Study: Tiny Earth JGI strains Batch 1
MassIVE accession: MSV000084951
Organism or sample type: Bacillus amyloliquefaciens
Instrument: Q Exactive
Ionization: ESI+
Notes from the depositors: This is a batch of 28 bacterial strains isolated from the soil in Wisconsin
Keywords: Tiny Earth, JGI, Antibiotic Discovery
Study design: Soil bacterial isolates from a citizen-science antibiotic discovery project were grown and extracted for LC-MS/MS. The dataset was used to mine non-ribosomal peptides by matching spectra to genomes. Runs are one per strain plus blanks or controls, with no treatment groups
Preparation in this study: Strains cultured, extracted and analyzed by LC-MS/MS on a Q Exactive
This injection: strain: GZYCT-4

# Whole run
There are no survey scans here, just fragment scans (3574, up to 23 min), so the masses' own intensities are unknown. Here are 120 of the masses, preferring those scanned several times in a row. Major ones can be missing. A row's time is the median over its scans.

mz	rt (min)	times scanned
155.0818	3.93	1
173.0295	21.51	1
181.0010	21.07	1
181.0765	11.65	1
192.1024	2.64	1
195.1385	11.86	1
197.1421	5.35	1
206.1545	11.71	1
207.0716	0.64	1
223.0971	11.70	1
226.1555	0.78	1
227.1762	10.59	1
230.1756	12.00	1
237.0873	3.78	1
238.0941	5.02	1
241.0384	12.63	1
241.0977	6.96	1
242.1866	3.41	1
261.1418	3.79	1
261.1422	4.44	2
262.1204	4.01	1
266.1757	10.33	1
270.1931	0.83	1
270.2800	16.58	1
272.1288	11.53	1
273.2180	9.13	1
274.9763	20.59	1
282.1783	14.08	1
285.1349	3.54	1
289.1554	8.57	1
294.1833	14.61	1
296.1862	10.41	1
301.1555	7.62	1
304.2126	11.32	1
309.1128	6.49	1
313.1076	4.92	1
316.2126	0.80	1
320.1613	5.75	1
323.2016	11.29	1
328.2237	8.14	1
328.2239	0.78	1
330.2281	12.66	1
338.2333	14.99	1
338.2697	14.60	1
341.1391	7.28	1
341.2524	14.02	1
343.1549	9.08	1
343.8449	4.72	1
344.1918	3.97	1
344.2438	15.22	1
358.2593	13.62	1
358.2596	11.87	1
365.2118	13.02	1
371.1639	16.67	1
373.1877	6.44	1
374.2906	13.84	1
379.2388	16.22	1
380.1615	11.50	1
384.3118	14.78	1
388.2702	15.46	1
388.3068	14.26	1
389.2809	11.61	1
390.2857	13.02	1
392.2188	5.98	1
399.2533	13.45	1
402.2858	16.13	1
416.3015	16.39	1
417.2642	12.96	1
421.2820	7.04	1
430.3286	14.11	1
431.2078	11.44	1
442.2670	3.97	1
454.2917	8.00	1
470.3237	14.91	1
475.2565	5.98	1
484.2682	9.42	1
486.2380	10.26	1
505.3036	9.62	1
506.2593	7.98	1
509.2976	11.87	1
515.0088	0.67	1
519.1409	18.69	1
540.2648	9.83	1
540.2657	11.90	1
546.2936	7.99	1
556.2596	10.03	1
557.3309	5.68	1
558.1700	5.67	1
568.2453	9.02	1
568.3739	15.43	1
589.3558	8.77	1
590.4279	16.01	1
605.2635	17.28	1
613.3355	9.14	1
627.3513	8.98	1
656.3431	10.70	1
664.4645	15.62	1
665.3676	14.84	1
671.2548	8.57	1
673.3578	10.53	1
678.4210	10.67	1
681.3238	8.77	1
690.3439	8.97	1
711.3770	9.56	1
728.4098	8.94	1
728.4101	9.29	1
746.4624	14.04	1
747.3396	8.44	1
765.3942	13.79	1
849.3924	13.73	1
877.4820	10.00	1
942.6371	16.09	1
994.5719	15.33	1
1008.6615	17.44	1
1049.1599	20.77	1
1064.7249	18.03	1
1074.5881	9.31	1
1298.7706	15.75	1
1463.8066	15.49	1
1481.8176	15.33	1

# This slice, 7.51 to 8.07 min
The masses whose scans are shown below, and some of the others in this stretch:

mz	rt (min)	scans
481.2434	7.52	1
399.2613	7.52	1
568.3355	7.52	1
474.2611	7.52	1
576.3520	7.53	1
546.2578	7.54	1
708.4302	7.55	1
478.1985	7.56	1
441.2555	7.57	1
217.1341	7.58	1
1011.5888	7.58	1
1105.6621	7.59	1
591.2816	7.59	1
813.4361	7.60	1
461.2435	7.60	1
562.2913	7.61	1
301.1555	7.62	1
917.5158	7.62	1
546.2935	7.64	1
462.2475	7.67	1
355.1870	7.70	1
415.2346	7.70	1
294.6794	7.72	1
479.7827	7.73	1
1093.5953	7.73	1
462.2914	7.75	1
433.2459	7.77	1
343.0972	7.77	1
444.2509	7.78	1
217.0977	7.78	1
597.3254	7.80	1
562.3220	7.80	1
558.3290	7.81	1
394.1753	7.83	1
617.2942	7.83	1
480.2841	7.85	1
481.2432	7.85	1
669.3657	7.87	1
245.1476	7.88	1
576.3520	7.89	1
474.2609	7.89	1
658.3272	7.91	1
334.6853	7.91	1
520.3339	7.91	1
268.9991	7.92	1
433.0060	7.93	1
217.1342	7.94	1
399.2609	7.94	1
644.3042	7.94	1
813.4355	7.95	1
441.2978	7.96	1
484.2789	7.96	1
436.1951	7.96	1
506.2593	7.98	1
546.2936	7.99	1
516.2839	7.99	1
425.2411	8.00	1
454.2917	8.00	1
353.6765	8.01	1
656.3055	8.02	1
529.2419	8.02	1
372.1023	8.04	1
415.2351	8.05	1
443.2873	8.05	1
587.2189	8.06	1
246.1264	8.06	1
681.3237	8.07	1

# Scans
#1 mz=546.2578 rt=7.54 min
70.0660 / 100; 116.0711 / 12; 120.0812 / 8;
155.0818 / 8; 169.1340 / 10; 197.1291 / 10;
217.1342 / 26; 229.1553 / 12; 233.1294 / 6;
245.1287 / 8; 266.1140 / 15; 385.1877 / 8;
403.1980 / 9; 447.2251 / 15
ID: By mass alone: 169.1340 C9H17N2O+, 155.0818 C7H11N2O2+, 120.0812 C8H10N+, 116.0711 C5H10NO2+. Formula: undetermined. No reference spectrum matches.

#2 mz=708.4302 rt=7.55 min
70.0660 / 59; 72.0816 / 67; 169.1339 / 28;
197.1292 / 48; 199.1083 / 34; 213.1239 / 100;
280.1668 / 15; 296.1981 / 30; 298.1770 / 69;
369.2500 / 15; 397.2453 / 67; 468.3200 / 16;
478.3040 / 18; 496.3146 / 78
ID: C34H58N7O9+; most likely C34H57N7O9 as [M+H]+. No structure assigned. Likely class: Polypeptides.
Assigned peaks: 496.3146: C24H42N5O6+; 298.1770: C14H24N3O4+; 296.1981: C15H26N3O3+; 280.1668: C14H22N3O3+; 213.1239: C10H17N2O3+; 199.1083: C9H15N2O3+; 197.1292: C10H17N2O2+; 169.1339: C9H17N2O+; 72.0816: C4H10N+; 70.0660: C4H8N+
Structure candidates for C34H57N7O9 [M+H]+, most likely first: CC(C)C(NC(=O)C(NC(=O)C1CCCN1C(=O)C(N)C(C)O)C(C)C)C(=O)NC(C(=O)N1CCCC1C(=O)N1CCCC1C(=O)O)C(C)C (49%); something else (51%)

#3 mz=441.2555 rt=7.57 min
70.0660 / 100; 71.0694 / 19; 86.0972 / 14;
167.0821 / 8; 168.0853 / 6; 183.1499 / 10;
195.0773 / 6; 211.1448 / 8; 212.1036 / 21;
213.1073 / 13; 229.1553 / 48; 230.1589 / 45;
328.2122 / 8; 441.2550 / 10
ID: C20H34N5O6+; most likely C20H33N5O6 as [M+H]+. No structure assigned. What was isolated is the M+1 isotope of that ion.

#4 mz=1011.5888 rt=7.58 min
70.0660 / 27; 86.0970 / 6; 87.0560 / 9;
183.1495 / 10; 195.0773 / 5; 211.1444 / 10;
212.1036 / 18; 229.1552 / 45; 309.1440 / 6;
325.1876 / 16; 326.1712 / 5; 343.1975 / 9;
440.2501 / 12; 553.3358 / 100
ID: By mass alone: 87.0560 C3H7N2O+, 86.0970 C5H12N+. Formula: undetermined. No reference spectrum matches.

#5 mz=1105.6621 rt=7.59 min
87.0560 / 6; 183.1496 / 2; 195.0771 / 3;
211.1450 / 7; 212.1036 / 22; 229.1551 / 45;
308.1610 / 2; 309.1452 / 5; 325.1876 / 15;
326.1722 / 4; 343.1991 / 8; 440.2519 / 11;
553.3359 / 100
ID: Ion formula probably C52H89N12O14+. Another ion of the same compound would help confirm this. Some main peaks are unassigned, so the spectrum may be mixed.

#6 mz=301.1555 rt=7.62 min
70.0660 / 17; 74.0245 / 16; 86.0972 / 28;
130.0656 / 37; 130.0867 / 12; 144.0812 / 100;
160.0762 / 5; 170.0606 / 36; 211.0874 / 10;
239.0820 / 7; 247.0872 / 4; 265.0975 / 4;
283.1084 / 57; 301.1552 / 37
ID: Composition C17H21N2O3+; not identified further. A better scan would help confirm this.
Assigned peaks: 301.1552: precursor; 239.0820: C14H11N2O2+; 211.0874: C13H11N2O+; 170.0606: C11H8NO+; 160.0762: C10H10NO+; 144.0812: C10H10N+; 130.0867: C6H12NO2+; 130.0656: C9H8N+; 86.0972: C5H12N+; 74.0245: C2H4NO2+; 70.0660: C4H8N+

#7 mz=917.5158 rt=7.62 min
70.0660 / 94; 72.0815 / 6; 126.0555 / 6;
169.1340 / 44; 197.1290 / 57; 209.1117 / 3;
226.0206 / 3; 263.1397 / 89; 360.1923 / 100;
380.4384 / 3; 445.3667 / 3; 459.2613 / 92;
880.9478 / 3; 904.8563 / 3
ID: Composition C48H69N8O10+; not identified further. Likely class: Polypeptides.
Assigned peaks: 360.1923: C19H26N3O4+; 263.1397: C14H19N2O3+; 197.1290: C10H17N2O2+; 169.1340: C9H17N2O+; 126.0555: C6H8NO2+; 72.0815: C4H10N+; 70.0660: C4H8N+

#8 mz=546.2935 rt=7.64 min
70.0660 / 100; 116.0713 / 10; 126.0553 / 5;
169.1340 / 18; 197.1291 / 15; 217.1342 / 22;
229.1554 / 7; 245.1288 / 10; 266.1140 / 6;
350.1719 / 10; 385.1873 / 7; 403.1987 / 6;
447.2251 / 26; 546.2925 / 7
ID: C27H40N5O7+; most likely C27H39N5O7 as [M+H]+. No structure assigned. Likely class: Polypeptides.
Assigned peaks: 546.2925: precursor; 447.2251: C22H31N4O6+; 403.1987: C20H27N4O5+; 350.1719: C17H24N3O5+; 266.1140: C12H16N3O4+; 245.1288: C14H17N2O2+; 229.1554: C11H21N2O3+; 217.1342: C13H17N2O+; 197.1291: C10H17N2O2+; 169.1340: C9H17N2O+; 126.0553: C6H8NO2+; 116.0713: C5H10NO2+; 70.0660: C4H8N+
Structure candidates for C27H39N5O7 [M+H]+, most likely first: CC(C)C(N)C(=O)N1CCCC1C(=O)N1CCCC1C(=O)NC(Cc1ccccc1)C(=O)NC(CO)C(=O)O (in silico) (21%); something else (79%)

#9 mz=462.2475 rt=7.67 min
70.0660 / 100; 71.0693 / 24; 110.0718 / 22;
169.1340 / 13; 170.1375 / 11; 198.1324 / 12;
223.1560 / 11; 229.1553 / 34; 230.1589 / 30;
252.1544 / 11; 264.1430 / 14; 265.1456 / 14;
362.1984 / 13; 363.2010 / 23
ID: By mass alone: 169.1340 C9H17N2O+, 110.0718 C5H8N3+. Commonly read as 110.0718 (histidine immonium), though other structures fit. Formula: undetermined. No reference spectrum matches.

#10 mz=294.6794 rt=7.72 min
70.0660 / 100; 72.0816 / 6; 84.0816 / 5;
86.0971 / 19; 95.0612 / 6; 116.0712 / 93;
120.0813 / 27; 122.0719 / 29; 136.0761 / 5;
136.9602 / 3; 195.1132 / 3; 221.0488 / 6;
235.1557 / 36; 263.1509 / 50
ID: By mass alone: 86.0971 C5H12N+, 84.0816 C5H10N+. Commonly read as 86.0971 (leucine or isoleucine immonium), though other structures fit. Formula: undetermined. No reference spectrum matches.

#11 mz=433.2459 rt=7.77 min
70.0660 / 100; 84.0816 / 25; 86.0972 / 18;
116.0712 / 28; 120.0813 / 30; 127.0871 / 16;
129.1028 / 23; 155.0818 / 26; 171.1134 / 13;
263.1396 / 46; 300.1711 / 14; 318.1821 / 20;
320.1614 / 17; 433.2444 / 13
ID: C22H33N4O5+; most likely C22H32N4O5 as [M+H]+. No structure assigned. Likely class: Carboxylic acids and derivatives.
Assigned peaks: 433.2444: precursor; 320.1614: C16H22N3O4+; 318.1821: C17H24N3O3+; 300.1711: C17H22N3O2+; 263.1396: C14H19N2O3+; 171.1134: C8H15N2O2+; 155.0818: C7H11N2O2+; 129.1028: C6H13N2O+; 127.0871: C6H11N2O+; 120.0813: C8H10N+; 116.0712: C5H10NO2+; 86.0972: C5H12N+; 84.0816: C5H10N+; 70.0660: C4H8N+
Structure candidates for C22H32N4O5 [M+H]+, most likely first: CC(=O)NC(CCCCN)C(=O)NC(Cc1ccccc1)C(=O)N1CCCC1C(=O)O (in silico) (18%); something else (82%)

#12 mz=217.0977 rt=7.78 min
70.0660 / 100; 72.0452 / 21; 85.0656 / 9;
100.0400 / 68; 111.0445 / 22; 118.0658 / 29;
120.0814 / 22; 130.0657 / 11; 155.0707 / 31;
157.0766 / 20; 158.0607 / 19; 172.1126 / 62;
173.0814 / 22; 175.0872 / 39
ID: C12H13N2O2+; most likely C12H12N2O2 as [M+H]+. No structure assigned.
Assigned peaks: 175.0872: C10H11N2O+; 158.0607: C10H8NO+; 157.0766: C10H9N2+; 130.0657: C9H8N+; 120.0814: C8H10N+; 118.0658: C8H8N+; 111.0445: C6H7O2+; 100.0400: C4H6NO2+; 85.0656: C5H9O+; 72.0452: C3H6NO+; 70.0660: C4H8N+
Structure candidates for C12H12N2O2 [M+H]+, most likely first: N-Acetyl-beta-oxotryptamine, CC(=O)NCC(=O)c1c[nH]c2ccccc12 (41%); something else (59%)

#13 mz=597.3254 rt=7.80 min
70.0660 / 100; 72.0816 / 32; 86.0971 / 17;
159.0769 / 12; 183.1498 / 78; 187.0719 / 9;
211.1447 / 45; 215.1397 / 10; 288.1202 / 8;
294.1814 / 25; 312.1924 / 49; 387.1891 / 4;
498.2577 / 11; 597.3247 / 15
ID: C27H45N6O9+; most likely C27H44N6O9 as [M+H]+. No structure assigned.
Assigned peaks: 597.3247: precursor; 498.2577: C22H36N5O8+; 387.1891: C16H27N4O7+; 312.1924: C15H26N3O4+; 288.1202: C11H18N3O6+; 215.1397: C10H19N2O3+; 211.1447: C11H19N2O2+; 187.0719: C7H11N2O4+; 183.1498: C10H19N2O+; 159.0769: C6H11N2O3+; 86.0971: C5H12N+; 72.0816: C4H10N+; 70.0660: C4H8N+

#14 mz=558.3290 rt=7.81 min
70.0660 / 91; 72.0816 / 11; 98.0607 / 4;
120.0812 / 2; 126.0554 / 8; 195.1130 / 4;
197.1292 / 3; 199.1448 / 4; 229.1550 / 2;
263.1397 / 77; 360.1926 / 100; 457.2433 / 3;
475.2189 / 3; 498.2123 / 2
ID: C29H44N5O6+; most likely C29H43N5O6 as [M+H]+. No structure assigned. Likely class: Polypeptides.
Assigned peaks: 360.1926: C19H26N3O4+; 263.1397: C14H19N2O3+; 195.1130: C10H15N2O2+; 126.0554: C6H8NO2+; 98.0607: C5H8NO+; 72.0816: C4H10N+; 70.0660: C4H8N+
Structure candidates for C29H43N5O6 [M+H]+, most likely first: CC(C)C(N)C(=O)NC(C(=O)N1CCCC1C(=O)N1CCCC1C(=O)NC(Cc1ccccc1)C(=O)O)C(C)C (59%); something else (41%)

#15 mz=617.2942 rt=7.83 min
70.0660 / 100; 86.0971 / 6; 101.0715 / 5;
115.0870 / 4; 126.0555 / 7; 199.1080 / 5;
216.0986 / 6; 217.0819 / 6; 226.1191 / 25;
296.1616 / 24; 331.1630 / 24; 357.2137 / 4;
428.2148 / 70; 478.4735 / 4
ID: C29H41N6O9+; most likely C29H40N6O9 as [M+H]+. No structure assigned. Likely class: Polypeptides.
Assigned peaks: 428.2148: C18H30N5O7+; 331.1630: C13H23N4O6+; 296.1616: C14H22N3O4+; 226.1191: C10H16N3O3+; 217.0819: C8H13N2O5+; 216.0986: C8H14N3O4+; 199.1080: C9H15N2O3+; 126.0555: C6H8NO2+; 115.0870: C5H11N2O+; 101.0715: C4H9N2O+; 86.0971: C5H12N+; 70.0660: C4H8N+
Structure candidates for C29H40N6O9 [M+H]+, most likely first: CC(=O)NC(Cc1ccccc1)C(=O)N1CCCC1C(=O)N1CCCC1C(=O)NC(CCC(N)=O)C(=O)NC(CO)C(=O)O (in silico) (20%); something else (80%)

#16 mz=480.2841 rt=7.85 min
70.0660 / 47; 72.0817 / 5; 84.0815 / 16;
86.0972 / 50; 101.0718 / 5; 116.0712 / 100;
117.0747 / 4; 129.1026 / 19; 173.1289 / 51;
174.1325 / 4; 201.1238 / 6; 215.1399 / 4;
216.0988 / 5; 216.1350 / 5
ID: By mass alone: 173.1289 C8H17N2O2+, 129.1026 C6H13N2O+, 116.0712 C5H10NO2+, 101.0718 C4H9N2O+, 86.0972 C5H12N+, 84.0815 C5H10N+. Commonly read as 86.0972 (leucine or isoleucine immonium), 84.0815 (lysine or pipecolate immonium), though other structures fit. Formula: undetermined. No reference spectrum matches.

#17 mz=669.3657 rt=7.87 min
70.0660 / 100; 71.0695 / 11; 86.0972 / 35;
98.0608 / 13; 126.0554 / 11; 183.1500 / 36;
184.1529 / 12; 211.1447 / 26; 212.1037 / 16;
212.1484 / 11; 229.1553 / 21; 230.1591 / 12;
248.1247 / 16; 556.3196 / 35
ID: By mass alone: 126.0554 C6H8NO2+, 98.0608 C5H8NO+, 86.0972 C5H12N+. Commonly read as 86.0972 (leucine or isoleucine immonium), though other structures fit. Formula: undetermined. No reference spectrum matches.

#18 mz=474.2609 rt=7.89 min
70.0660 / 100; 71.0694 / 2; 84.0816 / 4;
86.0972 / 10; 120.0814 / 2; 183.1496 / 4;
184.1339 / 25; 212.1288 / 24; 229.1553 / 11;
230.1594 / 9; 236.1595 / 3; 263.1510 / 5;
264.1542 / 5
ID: C25H36N3O6+; most likely C25H35N3O6 as [M+H]+. No structure assigned.
Assigned peaks: 229.1553: C11H21N2O3+; 212.1288: C11H18NO3+; 184.1339: C10H18NO2+; 86.0972: C5H12N+; 84.0816: C5H10N+; 70.0660: C4H8N+

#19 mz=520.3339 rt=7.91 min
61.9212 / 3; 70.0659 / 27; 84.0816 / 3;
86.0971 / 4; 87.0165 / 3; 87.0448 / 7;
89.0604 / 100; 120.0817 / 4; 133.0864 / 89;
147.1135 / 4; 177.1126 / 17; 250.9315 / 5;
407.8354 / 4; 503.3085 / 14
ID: Composition C22H50NO12+; not identified further. Likely class: Organooxygen compounds.
Assigned peaks: 503.3085: C22H47O12+; 177.1126: C8H17O4+; 133.0864: C6H13O3+; 89.0604: C4H9O2+; 87.0448: C4H7O2+

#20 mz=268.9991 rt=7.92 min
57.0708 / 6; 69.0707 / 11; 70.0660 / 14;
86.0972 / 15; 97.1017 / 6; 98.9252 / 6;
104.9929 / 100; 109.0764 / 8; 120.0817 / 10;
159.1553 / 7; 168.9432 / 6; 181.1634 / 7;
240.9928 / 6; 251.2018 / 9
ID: Formula: undetermined. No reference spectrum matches.

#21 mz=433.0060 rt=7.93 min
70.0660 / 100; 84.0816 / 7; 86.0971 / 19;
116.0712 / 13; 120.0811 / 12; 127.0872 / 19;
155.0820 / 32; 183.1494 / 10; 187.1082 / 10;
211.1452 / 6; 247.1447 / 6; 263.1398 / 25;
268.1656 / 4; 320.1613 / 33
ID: By mass alone: 155.0820 C7H11N2O2+, 127.0872 C6H11N2O+, 120.0811 C8H10N+, 116.0712 C5H10NO2+, 86.0971 C5H12N+, 84.0816 C5H10N+. Commonly read as 86.0971 (leucine or isoleucine immonium), though other structures fit. Formula: undetermined. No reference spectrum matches.

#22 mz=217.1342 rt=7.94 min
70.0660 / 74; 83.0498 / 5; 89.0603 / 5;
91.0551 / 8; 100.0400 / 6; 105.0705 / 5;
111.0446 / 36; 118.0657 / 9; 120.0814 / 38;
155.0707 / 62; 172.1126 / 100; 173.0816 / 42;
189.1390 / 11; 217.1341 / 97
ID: Composition C13H17N2O+; not identified further. Possibly formed in the source.
Assigned peaks: 217.1341: precursor; 189.1390: C12H17N2+; 172.1126: C12H14N+; 120.0814: C8H10N+; 118.0657: C8H8N+; 105.0705: C8H9+; 91.0551: C7H7+; 83.0498: C5H7O+; 70.0660: C4H8N+

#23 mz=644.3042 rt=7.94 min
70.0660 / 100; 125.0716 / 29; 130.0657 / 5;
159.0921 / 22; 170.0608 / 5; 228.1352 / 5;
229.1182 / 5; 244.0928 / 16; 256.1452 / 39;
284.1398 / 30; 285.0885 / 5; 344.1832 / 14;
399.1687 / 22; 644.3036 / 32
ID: C30H42N7O9+; most likely C30H41N7O9 as [M+H]+. No structure assigned.
Assigned peaks: 644.3036: precursor; 399.1687: C20H23N4O5+; 344.1832: C15H26N3O6+; 284.1398: C16H18N3O2+; 256.1452: C15H18N3O+; 228.1352: C10H18N3O3+; 170.0608: C11H8NO+; 159.0921: C10H11N2+; 130.0657: C9H8N+; 125.0716: C6H9N2O+; 70.0660: C4H8N+
Structure candidates for C30H41N7O9 [M+H]+, most likely first: CC(C)C(NC(=O)C(CCC(N)=O)NC(=O)C(CC(=O)O)NC(=O)C(Cc1c[nH]c2ccccc12)NC(=O)C1CCCN1)C(=O)O (in silico) (19%); something else (81%)

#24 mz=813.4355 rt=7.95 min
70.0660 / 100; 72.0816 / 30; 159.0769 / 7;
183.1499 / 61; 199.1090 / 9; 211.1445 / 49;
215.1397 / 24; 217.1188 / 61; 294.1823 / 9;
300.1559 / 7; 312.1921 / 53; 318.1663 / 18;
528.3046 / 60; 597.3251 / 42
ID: C36H61N8O13+; most likely C36H60N8O13 as [M+H]+. No structure assigned.
Assigned peaks: 312.1921: C15H26N3O4+; 300.1559: C13H22N3O5+; 294.1823: C15H24N3O3+; 217.1188: C9H17N2O4+; 215.1397: C10H19N2O3+; 211.1445: C11H19N2O2+; 199.1090: C9H15N2O3+; 183.1499: C10H19N2O+; 159.0769: C6H11N2O3+; 72.0816: C4H10N+; 70.0660: C4H8N+

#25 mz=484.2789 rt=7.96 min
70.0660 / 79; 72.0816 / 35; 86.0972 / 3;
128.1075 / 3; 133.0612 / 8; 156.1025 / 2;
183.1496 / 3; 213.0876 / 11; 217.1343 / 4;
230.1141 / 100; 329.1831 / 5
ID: C22H38N5O7+; most likely C22H37N5O7 as [M+H]+. No structure assigned. Another ion of the same compound would help confirm this.
Assigned peaks: 329.1831: C14H25N4O5+; 230.1141: C9H16N3O4+; 217.1343: C13H17N2O+; 213.0876: C9H13N2O4+; 133.0612: C4H9N2O3+; 72.0816: C4H10N+; 70.0660: C4H8N+

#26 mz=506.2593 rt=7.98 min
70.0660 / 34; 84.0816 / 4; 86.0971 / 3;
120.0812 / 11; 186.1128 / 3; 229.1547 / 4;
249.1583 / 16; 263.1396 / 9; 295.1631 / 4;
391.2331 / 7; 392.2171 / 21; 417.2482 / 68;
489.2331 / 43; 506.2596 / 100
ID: Elutes with scan 25, and together they fit one molecule, C22H37N5O7, as [M+H]+ there and [M+Na]+ here. So this ion is probably C22H37N5NaO7+.
Assigned peaks: 506.2596: precursor; 489.2331: C22H34N4NaO7+; 417.2482: C20H34N4NaO4+; 392.2171: C18H31N3NaO5+; 391.2331: C18H32N4NaO4+; 263.1396: C14H19N2O3+; 249.1583: C12H22N2NaO2+; 229.1547: C11H21N2O3+; 186.1128: C9H16NO3+; 120.0812: C8H10N+; 86.0971: C5H12N+; 84.0816: C5H10N+; 70.0660: C4H8N+

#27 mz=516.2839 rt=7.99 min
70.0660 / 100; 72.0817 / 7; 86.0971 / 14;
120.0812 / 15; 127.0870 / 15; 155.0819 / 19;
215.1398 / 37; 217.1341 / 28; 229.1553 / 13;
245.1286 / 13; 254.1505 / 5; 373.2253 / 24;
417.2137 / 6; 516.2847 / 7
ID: C26H38N5O6+; most likely C26H37N5O6 as [M+H]+. No structure assigned. Likely class: Polypeptides.
Assigned peaks: 516.2847: precursor; 417.2137: C21H29N4O5+; 373.2253: C20H29N4O3+; 254.1505: C12H20N3O3+; 245.1286: C14H17N2O2+; 229.1553: C11H21N2O3+; 217.1341: C13H17N2O+; 215.1398: C10H19N2O3+; 155.0819: C7H11N2O2+; 127.0870: C6H11N2O+; 120.0812: C8H10N+; 86.0971: C5H12N+; 72.0817: C4H10N+; 70.0660: C4H8N+

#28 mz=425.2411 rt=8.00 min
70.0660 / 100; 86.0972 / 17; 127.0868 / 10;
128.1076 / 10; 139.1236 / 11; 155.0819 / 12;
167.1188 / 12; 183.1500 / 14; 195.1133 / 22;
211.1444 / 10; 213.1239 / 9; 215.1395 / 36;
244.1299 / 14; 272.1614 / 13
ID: By mass alone: 167.1188 C9H15N2O+, 155.0819 C7H11N2O2+, 139.1236 C8H15N2+, 128.1076 C7H14NO+, 127.0868 C6H11N2O+, 86.0972 C5H12N+. Commonly read as 86.0972 (leucine or isoleucine immonium), though other structures fit. Formula: undetermined. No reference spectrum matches.

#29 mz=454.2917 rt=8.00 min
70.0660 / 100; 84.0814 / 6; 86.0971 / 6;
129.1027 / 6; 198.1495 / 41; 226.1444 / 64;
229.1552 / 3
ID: Composition C23H40N3O6+; not identified further.
Assigned peaks: 226.1444: C12H20NO3+; 198.1495: C11H20NO2+; 129.1027: C6H13N2O+; 86.0971: C5H12N+; 84.0814: C5H10N+; 70.0660: C4H8N+

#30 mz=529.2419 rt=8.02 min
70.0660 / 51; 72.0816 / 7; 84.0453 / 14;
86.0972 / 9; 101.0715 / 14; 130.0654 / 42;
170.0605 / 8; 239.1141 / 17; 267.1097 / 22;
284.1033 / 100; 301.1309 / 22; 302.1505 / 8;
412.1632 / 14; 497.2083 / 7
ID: C25H33N6O7+; most likely C25H32N6O7 as [M+H]+. No structure assigned.
Assigned peaks: 412.1632: C20H22N5O5+; 302.1505: C16H20N3O3+; 301.1309: C15H17N4O3+; 284.1033: C15H14N3O3+; 267.1097: C11H15N4O4+; 170.0605: C11H8NO+; 130.0654: C9H8N+; 101.0715: C4H9N2O+; 86.0972: C5H12N+; 84.0453: C4H6NO+; 72.0816: C4H10N+; 70.0660: C4H8N+

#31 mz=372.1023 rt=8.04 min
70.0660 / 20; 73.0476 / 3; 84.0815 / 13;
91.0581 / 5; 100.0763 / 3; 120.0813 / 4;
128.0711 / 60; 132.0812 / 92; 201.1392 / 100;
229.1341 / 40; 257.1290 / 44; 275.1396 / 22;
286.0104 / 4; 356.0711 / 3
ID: Formula only (level 4): C18H17N3O4S, [M+H]+.
Assigned peaks: 257.1290: C15H17N2O2+; 132.0812: C9H10N+; 128.0711: C6H10NO2+; 120.0813: C8H10N+; 91.0581: C4H11S+; 84.0815: C5H10N+; 70.0660: C4H8N+

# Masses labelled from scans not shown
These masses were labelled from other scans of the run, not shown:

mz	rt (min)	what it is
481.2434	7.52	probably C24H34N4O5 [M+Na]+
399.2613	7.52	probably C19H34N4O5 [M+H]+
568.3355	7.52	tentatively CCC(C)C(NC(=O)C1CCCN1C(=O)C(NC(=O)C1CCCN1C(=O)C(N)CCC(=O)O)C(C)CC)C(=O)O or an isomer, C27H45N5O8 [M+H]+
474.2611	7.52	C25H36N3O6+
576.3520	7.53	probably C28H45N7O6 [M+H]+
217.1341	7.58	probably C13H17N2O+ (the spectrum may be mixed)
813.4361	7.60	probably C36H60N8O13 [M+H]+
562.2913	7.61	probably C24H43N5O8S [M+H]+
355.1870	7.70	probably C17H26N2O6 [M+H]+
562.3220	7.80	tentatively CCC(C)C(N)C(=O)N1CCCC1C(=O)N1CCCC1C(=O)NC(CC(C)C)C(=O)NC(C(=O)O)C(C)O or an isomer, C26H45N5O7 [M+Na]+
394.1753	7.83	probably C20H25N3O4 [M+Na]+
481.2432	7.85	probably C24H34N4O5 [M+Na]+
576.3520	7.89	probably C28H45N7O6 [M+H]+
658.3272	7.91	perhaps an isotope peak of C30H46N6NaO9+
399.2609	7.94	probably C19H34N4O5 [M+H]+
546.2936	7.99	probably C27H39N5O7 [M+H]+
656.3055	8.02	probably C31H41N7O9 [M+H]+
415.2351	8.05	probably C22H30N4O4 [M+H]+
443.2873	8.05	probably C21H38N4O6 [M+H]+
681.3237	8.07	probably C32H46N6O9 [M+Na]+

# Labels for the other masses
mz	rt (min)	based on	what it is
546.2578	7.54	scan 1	unknown
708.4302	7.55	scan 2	probably C34H57N7O9 [M+H]+
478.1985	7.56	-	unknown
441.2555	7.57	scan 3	perhaps an isotope peak of C20H34N5O6+
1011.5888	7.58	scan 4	unknown
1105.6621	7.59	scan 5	tentatively C52H89N12O14+ (the spectrum may be mixed)
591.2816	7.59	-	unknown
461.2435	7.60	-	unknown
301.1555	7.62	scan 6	probably C17H21N2O3+
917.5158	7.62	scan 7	C48H69N8O10+
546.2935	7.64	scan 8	probably C27H39N5O7 [M+H]+
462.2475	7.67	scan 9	unknown
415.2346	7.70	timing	probably [M+H-H2O]+ of the molecule that gives 433.2459 (C22H32N4O5)
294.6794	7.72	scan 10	unknown
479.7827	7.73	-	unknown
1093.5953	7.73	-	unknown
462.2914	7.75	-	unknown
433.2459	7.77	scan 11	probably C22H32N4O5 [M+H]+
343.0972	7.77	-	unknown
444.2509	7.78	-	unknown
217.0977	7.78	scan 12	probably C12H12N2O2 [M+H]+
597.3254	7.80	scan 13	probably C27H44N6O9 [M+H]+
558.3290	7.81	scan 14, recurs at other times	probably C29H43N5O6 [M+H]+ (perhaps background, or a peak's tail)
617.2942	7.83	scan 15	probably C29H40N6O9 [M+H]+
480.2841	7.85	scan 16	unknown
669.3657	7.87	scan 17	unknown
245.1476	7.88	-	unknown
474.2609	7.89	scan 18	probably C25H35N3O6 [M+H]+
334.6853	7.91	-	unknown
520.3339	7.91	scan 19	C22H50NO12+
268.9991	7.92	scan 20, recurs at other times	unknown (perhaps background, or a peak's tail)
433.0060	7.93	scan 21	unknown
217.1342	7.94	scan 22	C13H17N2O+
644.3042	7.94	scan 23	probably C30H41N7O9 [M+H]+
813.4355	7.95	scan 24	probably C36H60N8O13 [M+H]+
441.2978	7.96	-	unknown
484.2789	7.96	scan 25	probably C22H37N5O7 [M+H]+
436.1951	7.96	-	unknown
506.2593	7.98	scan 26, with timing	probably [M+Na]+ of the molecule that gives 484.2789 (C22H37N5O7)
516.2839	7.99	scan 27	probably C26H37N5O6 [M+H]+
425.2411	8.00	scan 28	unknown
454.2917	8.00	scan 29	C23H40N3O6+
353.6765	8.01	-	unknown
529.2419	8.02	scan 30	probably C25H32N6O7 [M+H]+
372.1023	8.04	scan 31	probably C18H17N3O4S [M+H]+
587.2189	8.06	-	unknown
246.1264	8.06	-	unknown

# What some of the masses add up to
- At 7.77 min, 2 masses probably come from one molecule, C22H32N4O5: 433.2459 [M+H]+ and 415.2346 [M+H-H2O]+.
- At 7.96 min, 2 masses probably come from one molecule, C22H37N5O7: 484.2789 [M+H]+ and 506.2593 [M+Na]+.